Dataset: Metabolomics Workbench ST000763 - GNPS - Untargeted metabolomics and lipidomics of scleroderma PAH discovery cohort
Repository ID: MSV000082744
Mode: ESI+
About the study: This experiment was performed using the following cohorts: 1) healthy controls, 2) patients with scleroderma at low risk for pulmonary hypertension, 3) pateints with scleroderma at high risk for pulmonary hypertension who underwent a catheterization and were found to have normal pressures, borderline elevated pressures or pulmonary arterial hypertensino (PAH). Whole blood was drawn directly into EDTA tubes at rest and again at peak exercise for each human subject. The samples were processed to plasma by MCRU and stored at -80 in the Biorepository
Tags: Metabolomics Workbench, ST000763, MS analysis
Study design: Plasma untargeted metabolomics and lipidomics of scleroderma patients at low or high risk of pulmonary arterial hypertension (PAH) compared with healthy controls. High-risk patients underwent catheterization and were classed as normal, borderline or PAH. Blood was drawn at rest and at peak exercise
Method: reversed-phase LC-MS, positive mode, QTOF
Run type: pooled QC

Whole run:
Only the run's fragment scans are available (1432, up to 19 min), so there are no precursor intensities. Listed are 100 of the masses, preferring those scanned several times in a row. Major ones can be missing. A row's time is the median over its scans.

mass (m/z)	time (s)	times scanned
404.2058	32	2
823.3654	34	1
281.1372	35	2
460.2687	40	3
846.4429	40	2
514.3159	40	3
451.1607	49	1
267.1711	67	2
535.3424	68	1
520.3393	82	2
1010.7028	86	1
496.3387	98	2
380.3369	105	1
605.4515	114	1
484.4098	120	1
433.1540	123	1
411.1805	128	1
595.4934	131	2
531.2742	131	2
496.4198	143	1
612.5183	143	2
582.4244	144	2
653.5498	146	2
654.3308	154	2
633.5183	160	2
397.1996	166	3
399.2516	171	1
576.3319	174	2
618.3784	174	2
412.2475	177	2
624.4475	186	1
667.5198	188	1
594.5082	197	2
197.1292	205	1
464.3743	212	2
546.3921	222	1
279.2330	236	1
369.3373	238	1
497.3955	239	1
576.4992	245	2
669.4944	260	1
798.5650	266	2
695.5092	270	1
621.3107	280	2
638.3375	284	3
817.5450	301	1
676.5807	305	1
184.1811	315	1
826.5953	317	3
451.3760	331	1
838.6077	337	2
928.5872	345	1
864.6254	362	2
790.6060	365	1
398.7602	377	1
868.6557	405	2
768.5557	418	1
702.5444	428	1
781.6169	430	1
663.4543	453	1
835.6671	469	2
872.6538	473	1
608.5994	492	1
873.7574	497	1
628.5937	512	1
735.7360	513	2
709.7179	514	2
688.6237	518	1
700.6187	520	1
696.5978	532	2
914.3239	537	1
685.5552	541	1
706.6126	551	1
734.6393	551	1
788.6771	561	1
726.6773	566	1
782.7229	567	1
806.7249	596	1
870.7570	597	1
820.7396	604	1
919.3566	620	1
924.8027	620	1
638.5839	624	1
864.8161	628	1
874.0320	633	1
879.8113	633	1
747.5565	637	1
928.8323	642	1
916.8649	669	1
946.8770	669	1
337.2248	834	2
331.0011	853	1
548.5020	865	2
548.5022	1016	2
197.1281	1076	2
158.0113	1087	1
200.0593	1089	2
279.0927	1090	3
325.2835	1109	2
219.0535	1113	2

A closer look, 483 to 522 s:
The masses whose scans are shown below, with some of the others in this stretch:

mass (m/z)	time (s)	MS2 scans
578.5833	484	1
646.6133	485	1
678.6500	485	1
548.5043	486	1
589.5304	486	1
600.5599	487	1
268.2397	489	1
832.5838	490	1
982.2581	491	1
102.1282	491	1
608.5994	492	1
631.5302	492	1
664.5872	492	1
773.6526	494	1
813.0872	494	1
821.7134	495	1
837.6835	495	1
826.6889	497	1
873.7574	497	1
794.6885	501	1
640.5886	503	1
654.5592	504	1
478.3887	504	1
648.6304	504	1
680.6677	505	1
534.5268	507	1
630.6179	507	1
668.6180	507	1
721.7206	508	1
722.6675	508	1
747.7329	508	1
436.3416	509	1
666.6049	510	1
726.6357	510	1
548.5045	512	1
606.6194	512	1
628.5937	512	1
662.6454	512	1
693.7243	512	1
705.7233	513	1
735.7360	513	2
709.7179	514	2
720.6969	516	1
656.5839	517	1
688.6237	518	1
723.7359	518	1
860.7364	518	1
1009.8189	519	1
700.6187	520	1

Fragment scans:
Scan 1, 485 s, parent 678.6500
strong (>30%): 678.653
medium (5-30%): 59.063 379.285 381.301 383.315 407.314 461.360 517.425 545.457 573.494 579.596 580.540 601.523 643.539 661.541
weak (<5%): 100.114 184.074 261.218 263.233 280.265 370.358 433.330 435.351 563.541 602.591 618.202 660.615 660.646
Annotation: Reads as inorganic or metal-containing ion. This scan alone may not settle the call.

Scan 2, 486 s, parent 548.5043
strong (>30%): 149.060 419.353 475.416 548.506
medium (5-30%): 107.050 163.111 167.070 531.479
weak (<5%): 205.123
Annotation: Likely Irganox 1076, CCCCCCCCCCCCCCCCCCOC(=O)CCc1cc(C(C)(C)C)c(O)c(C(C)(C)C)c1 or a close isomer (C35H62O3, [M+NH4]+).
Peak formulas, by exact mass: 107.050 C7H7O+ | 149.060 C9H9O2+ | 167.070 C9H11O3+ | 205.123 C13H17O2+ | 419.353 C27H47O3+ | 475.416 C31H55O3+ (C4H11N lost) | 531.479 C35H63O3+ (NH3 lost) | 548.506 C35H66NO3+ (precursor)
Possible structures for C35H62O3 [M+NH4]+ (probability): Irganox 1076, CCCCCCCCCCCCCCCCCCOC(=O)CCc1cc(C(C)(C)C)c(O)c(C(C)(C)C)c1: 39% | octadecyl 3-(2,3-ditert-butyl-4-hydroxyphenyl)propanoate, CCCCCCCCCCCCCCCCCCOC(=O)CCc1ccc(O)c(C(C)(C)C)c1C(C)(C)C: 3% | something else: 58%

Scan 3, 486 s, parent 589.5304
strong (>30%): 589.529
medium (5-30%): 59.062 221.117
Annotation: Composition C37H69N2O3+; not identified further. This ion alone may not settle the call.

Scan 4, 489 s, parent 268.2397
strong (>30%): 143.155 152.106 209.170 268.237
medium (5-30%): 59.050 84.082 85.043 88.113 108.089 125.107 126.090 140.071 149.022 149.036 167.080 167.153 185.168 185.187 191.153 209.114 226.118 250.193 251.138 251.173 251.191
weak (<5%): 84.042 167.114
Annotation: Small ions: 143.155 C8H19N2+, 59.050 C3H7O+. No formula scored well. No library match.

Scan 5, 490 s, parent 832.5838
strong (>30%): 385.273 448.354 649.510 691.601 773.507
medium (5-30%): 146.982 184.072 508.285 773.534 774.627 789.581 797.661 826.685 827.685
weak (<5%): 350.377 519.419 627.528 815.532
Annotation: Tentatively the lipid PC 40:7 (C48H82NO8P, [M+H]+). This scan alone may not settle the call.
Peak formulas, by exact mass: 448.354 C24H51NO4P+ | 508.285 C27H43NO6P+ | 691.601 C47H79O3+ | 773.534 C45H76NO7P+• | 789.581 C47H82O7P+ (HNCO lost)

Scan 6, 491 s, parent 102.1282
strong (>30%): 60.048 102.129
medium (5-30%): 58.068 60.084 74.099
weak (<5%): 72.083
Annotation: Tentative composition C6H16N+.

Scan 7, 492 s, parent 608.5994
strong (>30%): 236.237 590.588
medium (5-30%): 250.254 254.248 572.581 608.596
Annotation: Tentatively the lipid Cer 39:1;O2 (C39H77NO3, [M+H]+).
Peak formulas, by exact mass: 236.237 C16H30N+ | 250.254 C17H32N+ | 254.248 C16H32NO+ | 572.581 C39H74NO+ (2 H2O lost) | 590.588 C39H76NO2+ (H2O lost) | 608.596 C39H78NO3+ (precursor)

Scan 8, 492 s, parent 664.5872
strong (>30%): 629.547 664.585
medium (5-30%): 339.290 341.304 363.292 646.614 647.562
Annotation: Composition C41H78NO5+; not identified further. This scan alone may not settle the call.

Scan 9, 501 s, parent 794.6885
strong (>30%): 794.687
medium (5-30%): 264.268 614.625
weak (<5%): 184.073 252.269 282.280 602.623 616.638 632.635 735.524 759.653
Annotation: Mass differences fit C6H10O5 to 632.635, C6H12O6 to 614.625. No formula scored well. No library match.

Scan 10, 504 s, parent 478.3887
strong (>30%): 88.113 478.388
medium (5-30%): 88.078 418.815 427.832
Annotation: Tentative composition C29H52NO4+. This scan alone may not settle the call.

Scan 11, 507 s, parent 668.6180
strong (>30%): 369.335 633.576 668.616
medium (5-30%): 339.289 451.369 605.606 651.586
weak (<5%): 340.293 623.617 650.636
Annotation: Tentative composition C41H82NO5+.

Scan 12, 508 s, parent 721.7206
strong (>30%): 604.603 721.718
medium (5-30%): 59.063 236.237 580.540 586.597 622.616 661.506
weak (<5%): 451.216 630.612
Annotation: Candidate ion formulas, none certain: C46H93N2O3+, score 0.33. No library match.

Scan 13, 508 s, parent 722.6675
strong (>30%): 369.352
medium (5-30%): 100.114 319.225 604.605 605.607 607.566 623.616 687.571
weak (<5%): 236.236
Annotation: Tentative composition C45H88NO5+.
Peak formulas, by exact mass: 369.352 C27H45+ | 604.605 C40H78NO2+ | 605.607 C44H77+ | 607.566 C39H75O4+ | 623.616 C44H79O+

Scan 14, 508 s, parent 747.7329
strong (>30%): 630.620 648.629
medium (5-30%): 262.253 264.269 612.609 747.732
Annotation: Tentatively the lipid Cer 48:3;O2 (C48H91NO3, [M+NH4]+).
Peak formulas, by exact mass: 262.253 C18H32N+ | 264.269 C18H34N+ | 630.620 C42H80NO2+ | 648.629 C42H82NO3+ (C6H13N lost) | 747.732 C48H95N2O3+ (precursor)

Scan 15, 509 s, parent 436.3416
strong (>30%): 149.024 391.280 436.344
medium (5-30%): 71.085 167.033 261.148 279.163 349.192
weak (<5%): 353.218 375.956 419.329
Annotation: Tentative composition C26H46NO4+. This scan alone may not settle the call.

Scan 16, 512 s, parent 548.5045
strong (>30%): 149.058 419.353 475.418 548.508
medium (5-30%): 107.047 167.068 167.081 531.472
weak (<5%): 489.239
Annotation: Likely Irganox 1076, CCCCCCCCCCCCCCCCCCOC(=O)CCc1cc(C(C)(C)C)c(O)c(C(C)(C)C)c1 or a close isomer (C35H62O3, [M+NH4]+).
Peak formulas, by exact mass: 419.353 C27H47O3+ | 475.418 C31H55O3+ (C4H11N lost) | 548.508 C35H66NO3+ (precursor)
Possible structures for C35H62O3 [M+NH4]+ (probability): Irganox 1076, CCCCCCCCCCCCCCCCCCOC(=O)CCc1cc(C(C)(C)C)c(O)c(C(C)(C)C)c1: 39% | octadecyl 3-(2,3-ditert-butyl-4-hydroxyphenyl)propanoate, CCCCCCCCCCCCCCCCCCOC(=O)CCc1ccc(O)c(C(C)(C)C)c1C(C)(C)C: 3% | something else: 58%

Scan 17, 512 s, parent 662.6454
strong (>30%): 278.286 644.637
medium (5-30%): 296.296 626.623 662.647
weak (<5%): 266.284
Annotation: Tentatively the lipid Cer 43:2;O2 (C43H83NO3, [M+H]+).
Peak formulas, by exact mass: 266.284 C18H36N+ | 278.286 C19H36N+ | 296.296 C19H38NO+ | 626.623 C43H80NO+ (2 H2O lost) | 644.637 C43H82NO2+ (H2O lost) | 662.647 C43H84NO3+ (precursor)

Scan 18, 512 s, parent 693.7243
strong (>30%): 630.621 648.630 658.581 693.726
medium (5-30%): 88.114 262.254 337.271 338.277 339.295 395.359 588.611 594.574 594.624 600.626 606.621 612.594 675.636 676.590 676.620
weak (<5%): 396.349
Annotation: Reads as inorganic or metal-containing ion. This scan alone may not settle the call.

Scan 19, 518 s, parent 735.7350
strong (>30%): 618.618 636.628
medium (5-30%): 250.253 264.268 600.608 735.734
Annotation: Tentatively the lipid Cer 47:2;O2 (C47H91NO3, [M+NH4]+).
Peak formulas, by exact mass: 250.253 C17H32N+ | 264.268 C18H34N+ | 618.618 C41H80NO2+ | 636.628 C41H82NO3+ (C6H13N lost) | 735.734 C47H95N2O3+ (precursor)

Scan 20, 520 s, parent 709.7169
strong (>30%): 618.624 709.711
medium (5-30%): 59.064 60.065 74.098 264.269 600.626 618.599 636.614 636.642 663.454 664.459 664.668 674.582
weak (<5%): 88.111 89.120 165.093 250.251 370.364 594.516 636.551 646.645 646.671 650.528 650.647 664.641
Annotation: Mass differences fit C3H9N to 650.647. Small ions: 88.111 C5H14N+. No formula scored well. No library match.

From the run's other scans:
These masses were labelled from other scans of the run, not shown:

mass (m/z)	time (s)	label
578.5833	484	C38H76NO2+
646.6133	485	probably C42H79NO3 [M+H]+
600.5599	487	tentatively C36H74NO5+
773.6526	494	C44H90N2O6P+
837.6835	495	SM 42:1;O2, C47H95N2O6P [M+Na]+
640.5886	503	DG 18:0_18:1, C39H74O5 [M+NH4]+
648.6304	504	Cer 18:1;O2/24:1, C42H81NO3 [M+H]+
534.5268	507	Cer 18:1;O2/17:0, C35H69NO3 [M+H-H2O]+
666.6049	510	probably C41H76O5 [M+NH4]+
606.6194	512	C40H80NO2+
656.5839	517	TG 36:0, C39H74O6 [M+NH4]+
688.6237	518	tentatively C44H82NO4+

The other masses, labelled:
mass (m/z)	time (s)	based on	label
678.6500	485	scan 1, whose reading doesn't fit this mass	unknown
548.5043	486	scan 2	likely Irganox 1076 or an isomer, C35H62O3 [M+NH4]+, usually a lab contaminant
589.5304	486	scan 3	probably C37H69N2O3+
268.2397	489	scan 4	unknown
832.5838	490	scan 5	tentatively PC 40:7, C48H82NO8P [M+H]+
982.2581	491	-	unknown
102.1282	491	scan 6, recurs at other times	tentatively C6H16N+ (perhaps background, or a peak's tail)
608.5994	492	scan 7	tentatively Cer 39:1;O2, C39H77NO3 [M+H]+
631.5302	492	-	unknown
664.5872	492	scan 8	probably C41H78NO5+
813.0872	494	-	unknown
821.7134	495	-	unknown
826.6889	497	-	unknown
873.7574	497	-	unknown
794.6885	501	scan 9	unknown
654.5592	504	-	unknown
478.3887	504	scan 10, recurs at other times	tentatively C29H52NO4+ (perhaps background, or a peak's tail)
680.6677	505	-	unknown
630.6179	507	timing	probably [M+H-H2O]+ of the molecule that gives 648.6304 (Cer 18:1;O2/24:1)
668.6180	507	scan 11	tentatively C41H82NO5+
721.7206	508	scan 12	unknown
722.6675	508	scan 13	tentatively C45H88NO5+
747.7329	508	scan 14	tentatively Cer 48:3;O2, C48H91NO3 [M+NH4]+
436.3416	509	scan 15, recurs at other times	tentatively C26H46NO4+ (perhaps background, or a peak's tail)
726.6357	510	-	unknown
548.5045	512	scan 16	likely Irganox 1076 or an isomer, C35H62O3 [M+NH4]+, usually a lab contaminant
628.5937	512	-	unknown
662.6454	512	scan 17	tentatively Cer 43:2;O2, C43H83NO3 [M+H]+
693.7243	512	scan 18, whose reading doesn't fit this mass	unknown
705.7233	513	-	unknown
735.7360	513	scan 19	tentatively Cer 47:2;O2, C47H91NO3 [M+NH4]+
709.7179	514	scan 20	unknown
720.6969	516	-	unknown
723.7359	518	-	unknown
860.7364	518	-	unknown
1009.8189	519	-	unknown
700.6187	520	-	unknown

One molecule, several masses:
- At 504 s, 2 masses probably come from one molecule, Cer 18:1;O2/24:1 (C42H81NO3): 648.6304 [M+H]+ and 630.6179 [M+H-H2O]+.